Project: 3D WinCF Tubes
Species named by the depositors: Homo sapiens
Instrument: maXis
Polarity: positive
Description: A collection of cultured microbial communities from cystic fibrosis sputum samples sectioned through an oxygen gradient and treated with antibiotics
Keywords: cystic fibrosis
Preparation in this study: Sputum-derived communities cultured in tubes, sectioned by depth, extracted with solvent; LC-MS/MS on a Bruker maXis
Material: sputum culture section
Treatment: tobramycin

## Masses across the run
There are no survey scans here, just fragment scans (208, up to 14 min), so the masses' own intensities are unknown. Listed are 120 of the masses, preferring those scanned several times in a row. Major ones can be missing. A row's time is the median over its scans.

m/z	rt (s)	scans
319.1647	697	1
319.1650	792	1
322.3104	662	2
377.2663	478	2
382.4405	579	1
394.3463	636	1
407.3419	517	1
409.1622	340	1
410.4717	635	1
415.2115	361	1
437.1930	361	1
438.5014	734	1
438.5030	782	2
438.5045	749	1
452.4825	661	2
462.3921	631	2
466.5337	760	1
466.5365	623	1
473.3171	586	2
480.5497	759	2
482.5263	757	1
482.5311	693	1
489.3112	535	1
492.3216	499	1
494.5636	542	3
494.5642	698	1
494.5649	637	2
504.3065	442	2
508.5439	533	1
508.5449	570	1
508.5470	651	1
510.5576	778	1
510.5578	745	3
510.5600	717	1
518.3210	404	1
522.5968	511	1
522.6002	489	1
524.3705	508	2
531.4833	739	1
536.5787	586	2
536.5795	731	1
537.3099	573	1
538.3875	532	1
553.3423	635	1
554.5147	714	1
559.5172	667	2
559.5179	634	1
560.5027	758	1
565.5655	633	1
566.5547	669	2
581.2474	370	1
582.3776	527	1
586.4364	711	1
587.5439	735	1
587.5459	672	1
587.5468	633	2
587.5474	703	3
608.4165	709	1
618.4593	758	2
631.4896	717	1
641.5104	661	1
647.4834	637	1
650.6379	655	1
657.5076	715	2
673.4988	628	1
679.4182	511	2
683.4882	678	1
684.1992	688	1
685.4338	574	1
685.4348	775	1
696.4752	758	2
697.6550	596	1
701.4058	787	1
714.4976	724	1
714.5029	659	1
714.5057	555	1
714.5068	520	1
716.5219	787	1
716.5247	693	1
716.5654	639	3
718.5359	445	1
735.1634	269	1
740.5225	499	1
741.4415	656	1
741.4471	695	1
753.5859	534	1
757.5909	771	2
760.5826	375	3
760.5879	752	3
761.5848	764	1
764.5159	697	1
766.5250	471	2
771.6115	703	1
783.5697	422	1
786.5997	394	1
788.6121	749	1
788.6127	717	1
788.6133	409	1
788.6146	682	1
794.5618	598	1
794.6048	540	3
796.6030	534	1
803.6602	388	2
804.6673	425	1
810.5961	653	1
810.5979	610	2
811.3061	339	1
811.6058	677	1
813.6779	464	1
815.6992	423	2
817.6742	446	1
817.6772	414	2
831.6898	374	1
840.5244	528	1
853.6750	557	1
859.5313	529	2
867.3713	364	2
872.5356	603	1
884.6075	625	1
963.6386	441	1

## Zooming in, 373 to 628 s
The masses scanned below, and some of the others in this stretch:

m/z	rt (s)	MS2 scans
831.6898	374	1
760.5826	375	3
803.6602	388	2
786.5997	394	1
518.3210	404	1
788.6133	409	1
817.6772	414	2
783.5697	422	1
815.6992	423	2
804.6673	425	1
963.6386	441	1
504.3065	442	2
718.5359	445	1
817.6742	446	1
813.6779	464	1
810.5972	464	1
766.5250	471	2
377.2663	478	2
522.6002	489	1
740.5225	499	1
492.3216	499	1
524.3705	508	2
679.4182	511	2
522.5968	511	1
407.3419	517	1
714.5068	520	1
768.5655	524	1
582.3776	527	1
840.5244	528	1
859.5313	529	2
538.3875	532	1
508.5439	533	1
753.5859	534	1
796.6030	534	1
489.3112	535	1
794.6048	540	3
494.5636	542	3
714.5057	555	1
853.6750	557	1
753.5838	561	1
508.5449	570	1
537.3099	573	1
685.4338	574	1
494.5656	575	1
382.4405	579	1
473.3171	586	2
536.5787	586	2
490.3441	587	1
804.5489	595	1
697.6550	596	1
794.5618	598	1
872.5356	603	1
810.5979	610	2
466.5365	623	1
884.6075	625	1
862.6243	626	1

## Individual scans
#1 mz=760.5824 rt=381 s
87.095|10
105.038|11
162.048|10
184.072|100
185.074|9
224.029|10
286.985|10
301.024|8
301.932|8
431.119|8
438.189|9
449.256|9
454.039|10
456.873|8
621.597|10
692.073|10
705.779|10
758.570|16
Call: phosphatidylcholine; PC 34:1; C42H82NO8P; [M+H]+. Sum composition; the individual chains are not resolved.

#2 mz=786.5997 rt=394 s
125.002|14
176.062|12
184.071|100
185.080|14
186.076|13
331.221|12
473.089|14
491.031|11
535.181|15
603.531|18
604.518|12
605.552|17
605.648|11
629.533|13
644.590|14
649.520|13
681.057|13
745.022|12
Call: Fragments: 605.552 C39H73O4+, 603.531 C39H71O4+, 185.080 C9H13O4+. PC 36:2, C44H84NO8P, [M+H]+; phosphatidylcholine by its class-specific fragments.

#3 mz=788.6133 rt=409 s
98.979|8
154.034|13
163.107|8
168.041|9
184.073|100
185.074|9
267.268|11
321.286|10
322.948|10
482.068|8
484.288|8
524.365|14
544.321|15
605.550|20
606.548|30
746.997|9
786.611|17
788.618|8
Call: PC 36:1, C44H86NO8P, [M+H]+; phosphatidylcholine by its class-specific fragments.

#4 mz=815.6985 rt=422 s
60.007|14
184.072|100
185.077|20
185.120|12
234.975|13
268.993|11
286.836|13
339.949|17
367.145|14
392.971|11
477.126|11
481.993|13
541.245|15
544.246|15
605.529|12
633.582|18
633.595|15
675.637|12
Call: SM 42:1;O2, C47H95N2O6P, [M+H]+; sphingomyelin by its class-specific fragments. Only the total of carbons and double bonds is known.

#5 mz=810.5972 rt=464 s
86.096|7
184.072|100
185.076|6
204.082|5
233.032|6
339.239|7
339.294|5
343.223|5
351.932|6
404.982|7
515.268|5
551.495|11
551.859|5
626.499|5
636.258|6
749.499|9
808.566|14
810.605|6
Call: PC 38:4, C46H84NO8P, [M+H]+; phosphatidylcholine by its class-specific fragments.

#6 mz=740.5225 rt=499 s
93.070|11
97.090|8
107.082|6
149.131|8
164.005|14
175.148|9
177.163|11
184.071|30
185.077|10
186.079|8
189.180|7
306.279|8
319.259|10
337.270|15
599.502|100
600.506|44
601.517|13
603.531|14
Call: Composition C41H75NO8P+; not identified further. (p = 0.99) Class: Glycerophospholipids.

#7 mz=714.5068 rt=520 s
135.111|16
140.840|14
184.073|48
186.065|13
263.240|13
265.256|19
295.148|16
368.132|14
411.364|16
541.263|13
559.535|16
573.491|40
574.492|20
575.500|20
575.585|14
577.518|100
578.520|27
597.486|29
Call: Best ion formula, uncertain: C39H73NO8P+. (p = 0.83) Class: Glycerophospholipids.

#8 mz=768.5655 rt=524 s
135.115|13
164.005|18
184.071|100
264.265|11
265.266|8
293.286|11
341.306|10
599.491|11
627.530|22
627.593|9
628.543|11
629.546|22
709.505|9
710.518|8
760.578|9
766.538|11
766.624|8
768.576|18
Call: Ion C42H79N3O7P+, likely [M+NH4]+ of C42H75N2O7P; structure open. (p = 0.75)

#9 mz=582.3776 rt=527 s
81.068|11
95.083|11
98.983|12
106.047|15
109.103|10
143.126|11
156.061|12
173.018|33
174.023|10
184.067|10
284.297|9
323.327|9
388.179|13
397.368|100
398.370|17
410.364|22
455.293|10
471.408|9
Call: Likely the lipid LPS 22:0 (C28H56NO9P, [M+H]+).

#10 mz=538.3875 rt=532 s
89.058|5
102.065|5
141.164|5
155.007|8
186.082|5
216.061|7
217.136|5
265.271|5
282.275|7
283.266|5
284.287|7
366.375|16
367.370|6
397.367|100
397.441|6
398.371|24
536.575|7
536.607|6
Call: Fragments are those of a lysophosphatidylethanolamine. Mass fits LPE 22:0, C27H56NO7P, as [M+H]+.

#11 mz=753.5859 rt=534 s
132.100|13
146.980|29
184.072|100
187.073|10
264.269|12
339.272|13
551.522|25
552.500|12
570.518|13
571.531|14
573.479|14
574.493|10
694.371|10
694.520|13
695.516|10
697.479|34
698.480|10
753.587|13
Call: Best ion formula, uncertain: C43H82N2O6P+. A better scan would help confirm this. (p = 0.67)

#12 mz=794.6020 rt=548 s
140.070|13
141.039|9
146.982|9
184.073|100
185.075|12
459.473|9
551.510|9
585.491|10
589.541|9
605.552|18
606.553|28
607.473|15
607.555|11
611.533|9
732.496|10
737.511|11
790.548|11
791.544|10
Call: Assigned ions: 606.553 C35H77NO4P+, 605.552 C39H73O4+, 140.070 C7H10NO2+. A weak lead: PC O-38:4;O, C46H86NO8P, [M+H-H2O]+. (p = 0.58)

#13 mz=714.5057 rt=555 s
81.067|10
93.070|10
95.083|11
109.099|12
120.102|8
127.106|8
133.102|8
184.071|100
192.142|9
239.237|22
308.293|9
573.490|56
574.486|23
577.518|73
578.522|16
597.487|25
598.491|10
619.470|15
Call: Peaks explained: 577.518 C37H69O4+, 573.490 C37H65O4+, 239.237 C16H31O+. Composition C39H73NO8P+; not identified further. (p = 0.97) Class: Glycerophospholipids.

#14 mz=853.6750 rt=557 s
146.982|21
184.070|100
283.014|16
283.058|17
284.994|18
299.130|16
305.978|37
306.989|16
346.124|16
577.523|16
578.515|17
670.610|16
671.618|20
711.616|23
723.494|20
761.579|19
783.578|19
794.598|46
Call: Best ion formula, uncertain: C49H94N2O7P+. A better scan would help confirm this.

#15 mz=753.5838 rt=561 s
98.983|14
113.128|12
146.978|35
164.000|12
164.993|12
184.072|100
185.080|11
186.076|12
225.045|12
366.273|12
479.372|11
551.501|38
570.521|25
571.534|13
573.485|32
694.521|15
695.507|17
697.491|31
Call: Best ion formula, uncertain: C43H82N2O6P+. A better scan would help confirm this.

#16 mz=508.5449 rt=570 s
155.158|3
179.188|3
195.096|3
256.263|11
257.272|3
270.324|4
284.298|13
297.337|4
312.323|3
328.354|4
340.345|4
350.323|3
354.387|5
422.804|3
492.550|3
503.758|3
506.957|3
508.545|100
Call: Best ion formula, uncertain: C34H70NO+. A better scan would help confirm this.

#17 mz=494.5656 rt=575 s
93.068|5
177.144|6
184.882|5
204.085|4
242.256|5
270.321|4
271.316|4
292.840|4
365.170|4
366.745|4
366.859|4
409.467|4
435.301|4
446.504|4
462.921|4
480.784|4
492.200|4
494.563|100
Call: Best ion formula, uncertain: C34H72N+.

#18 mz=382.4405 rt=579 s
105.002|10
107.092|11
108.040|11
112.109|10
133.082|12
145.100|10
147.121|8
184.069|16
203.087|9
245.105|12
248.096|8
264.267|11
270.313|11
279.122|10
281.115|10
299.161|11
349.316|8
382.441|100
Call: Best ion formula, uncertain: C26H56N+.

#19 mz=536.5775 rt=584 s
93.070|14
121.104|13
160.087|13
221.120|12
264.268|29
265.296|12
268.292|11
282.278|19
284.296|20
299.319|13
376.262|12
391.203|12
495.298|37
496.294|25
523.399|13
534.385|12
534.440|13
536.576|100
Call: Best ion formula, uncertain: C36H74NO+. A better scan would help confirm this. Much of the strong signal is not assigned to this ion.

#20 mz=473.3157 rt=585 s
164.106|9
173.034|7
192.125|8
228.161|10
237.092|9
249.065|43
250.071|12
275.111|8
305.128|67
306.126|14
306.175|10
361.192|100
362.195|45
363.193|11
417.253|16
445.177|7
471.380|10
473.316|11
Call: Ion C29H46O3P+, likely [M+H]+ of C29H45O3P; structure open. A better scan would help confirm this. (p = 0.88).
Ranked candidates for C29H45O3P [M+H]+: CC(C)(C)c1ccc(OP(C)(=O)Oc2ccc(C(C)(C)C)cc2C(C)(C)C)c(C(C)(C)C)c1: 22%; bis(2,4-ditert-butylphenyl) methyl phosphite, COP(Oc1ccc(C(C)(C)C)cc1C(C)(C)C)Oc1ccc(C(C)(C)C)cc1C(C)(C)C: 12%; Cc1cc(C(C)(C)C)c(OP(O)Oc2ccc(C(C)(C)C)cc2C(C)(C)C)c(C(C)(C)C)c1: 10%; other: 56%

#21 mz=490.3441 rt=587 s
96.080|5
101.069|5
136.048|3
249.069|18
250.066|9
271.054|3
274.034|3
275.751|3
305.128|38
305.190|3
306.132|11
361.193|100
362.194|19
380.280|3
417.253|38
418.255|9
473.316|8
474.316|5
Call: Appears at about the same time as scan 20, and together they fit one molecule, C29H45O3P, as [M+H]+ there and [M+NH4]+ here. From this scan alone: Best ion formula, uncertain: C31H44N3O2+. A better scan would help confirm this.

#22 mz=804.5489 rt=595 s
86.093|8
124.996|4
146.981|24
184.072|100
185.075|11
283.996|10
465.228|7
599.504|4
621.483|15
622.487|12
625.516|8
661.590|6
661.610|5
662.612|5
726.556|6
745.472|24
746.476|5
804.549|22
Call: Composition C44H80NNaO8P+; not identified further. (p = 0.98)

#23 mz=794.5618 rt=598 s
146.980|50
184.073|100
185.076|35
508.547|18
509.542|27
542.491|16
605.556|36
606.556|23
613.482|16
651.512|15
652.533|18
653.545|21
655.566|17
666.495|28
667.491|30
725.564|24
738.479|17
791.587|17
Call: Best ion formula, uncertain: C45H81NO8P+. A better scan would help confirm this. (p = 0.68)

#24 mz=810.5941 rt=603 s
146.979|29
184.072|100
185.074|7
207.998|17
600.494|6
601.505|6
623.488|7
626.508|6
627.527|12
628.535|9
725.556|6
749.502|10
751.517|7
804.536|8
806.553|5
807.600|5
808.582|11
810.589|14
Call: Ion C46H85NO8P+, likely [M+H]+ of C46H84NO8P; structure open. (p = 0.75) Class: Glycerophospholipids.

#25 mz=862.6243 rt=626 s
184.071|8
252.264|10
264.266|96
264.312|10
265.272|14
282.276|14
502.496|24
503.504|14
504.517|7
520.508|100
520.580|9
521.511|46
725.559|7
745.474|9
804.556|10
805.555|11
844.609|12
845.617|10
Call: C46H87NO13, [M+H]+: Hex2Cer 18:1;O2/16:0 or an isomer (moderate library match). Class: dihexosylceramide.

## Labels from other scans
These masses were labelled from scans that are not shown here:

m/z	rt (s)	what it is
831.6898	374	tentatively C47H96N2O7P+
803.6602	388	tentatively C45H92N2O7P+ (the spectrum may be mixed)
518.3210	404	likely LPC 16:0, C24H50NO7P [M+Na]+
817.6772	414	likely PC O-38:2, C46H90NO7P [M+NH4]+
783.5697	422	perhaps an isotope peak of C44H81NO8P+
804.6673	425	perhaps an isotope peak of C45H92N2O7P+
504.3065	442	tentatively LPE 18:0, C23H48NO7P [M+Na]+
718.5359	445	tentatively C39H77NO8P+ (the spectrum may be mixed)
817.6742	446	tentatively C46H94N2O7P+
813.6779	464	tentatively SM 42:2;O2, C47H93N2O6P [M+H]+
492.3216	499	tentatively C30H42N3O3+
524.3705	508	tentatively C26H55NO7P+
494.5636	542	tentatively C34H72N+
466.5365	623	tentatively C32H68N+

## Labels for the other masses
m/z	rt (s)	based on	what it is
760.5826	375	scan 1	PC 34:1, C42H82NO8P [M+H]+
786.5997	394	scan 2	PC 36:2, C44H84NO8P [M+H]+
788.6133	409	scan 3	PC 36:1, C44H86NO8P [M+H]+
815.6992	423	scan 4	SM 42:1;O2, C47H95N2O6P [M+H]+
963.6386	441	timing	probably [2M+H]+ of the molecule that gives 504.3065 (tentatively LPE 18:0)
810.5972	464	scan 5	PC 38:4, C46H84NO8P [M+H]+
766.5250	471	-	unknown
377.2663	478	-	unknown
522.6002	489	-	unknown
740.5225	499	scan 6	C41H75NO8P+
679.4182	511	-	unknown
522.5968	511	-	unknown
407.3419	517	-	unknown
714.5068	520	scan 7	tentatively C39H73NO8P+
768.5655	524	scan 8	probably C42H75N2O7P [M+NH4]+
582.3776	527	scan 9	likely LPS 22:0, C28H56NO9P [M+H]+
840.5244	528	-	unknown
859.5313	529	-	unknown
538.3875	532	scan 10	LPE 22:0, C27H56NO7P [M+H]+
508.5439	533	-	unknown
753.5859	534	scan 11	tentatively C43H82N2O6P+
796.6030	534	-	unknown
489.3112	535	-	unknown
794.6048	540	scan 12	tentatively PC O-38:4;O, C46H86NO8P [M+H-H2O]+
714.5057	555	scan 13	C39H73NO8P+
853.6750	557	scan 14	tentatively C49H94N2O7P+
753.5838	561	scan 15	tentatively C43H82N2O6P+
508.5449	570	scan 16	tentatively C34H70NO+
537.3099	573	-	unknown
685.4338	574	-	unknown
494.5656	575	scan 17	tentatively C34H72N+
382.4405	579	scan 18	tentatively C26H56N+
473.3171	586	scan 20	probably C29H45O3P [M+H]+
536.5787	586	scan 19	tentatively C36H74NO+ (the spectrum may be mixed)
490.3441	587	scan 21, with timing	tentatively C31H44N3O2+, though it may just be [M+NH4]+ of the molecule that gives 473.3171 (C29H45O3P)
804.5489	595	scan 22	C44H80NNaO8P+
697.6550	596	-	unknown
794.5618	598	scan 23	tentatively C45H81NO8P+
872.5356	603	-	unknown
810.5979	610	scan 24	probably C46H84NO8P [M+H]+
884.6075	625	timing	probably [M+Na]+ of the molecule that gives 862.6243 (tentatively Hex2Cer 18:1;O2/16:0 or an isomer)
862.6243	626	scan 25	tentatively Hex2Cer 18:1;O2/16:0 or an isomer, C46H87NO13 [M+H]+

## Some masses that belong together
- At 442 s, 2 masses probably come from one molecule, tentatively LPE 18:0 (C23H48NO7P): 504.3065 [M+Na]+ and 963.6386 [2M+H]+.
- At 626 s, 2 masses probably come from one molecule, tentatively Hex2Cer 18:1;O2/16:0 or an isomer (C46H87NO13): 862.6243 [M+H]+ and 884.6075 [M+Na]+.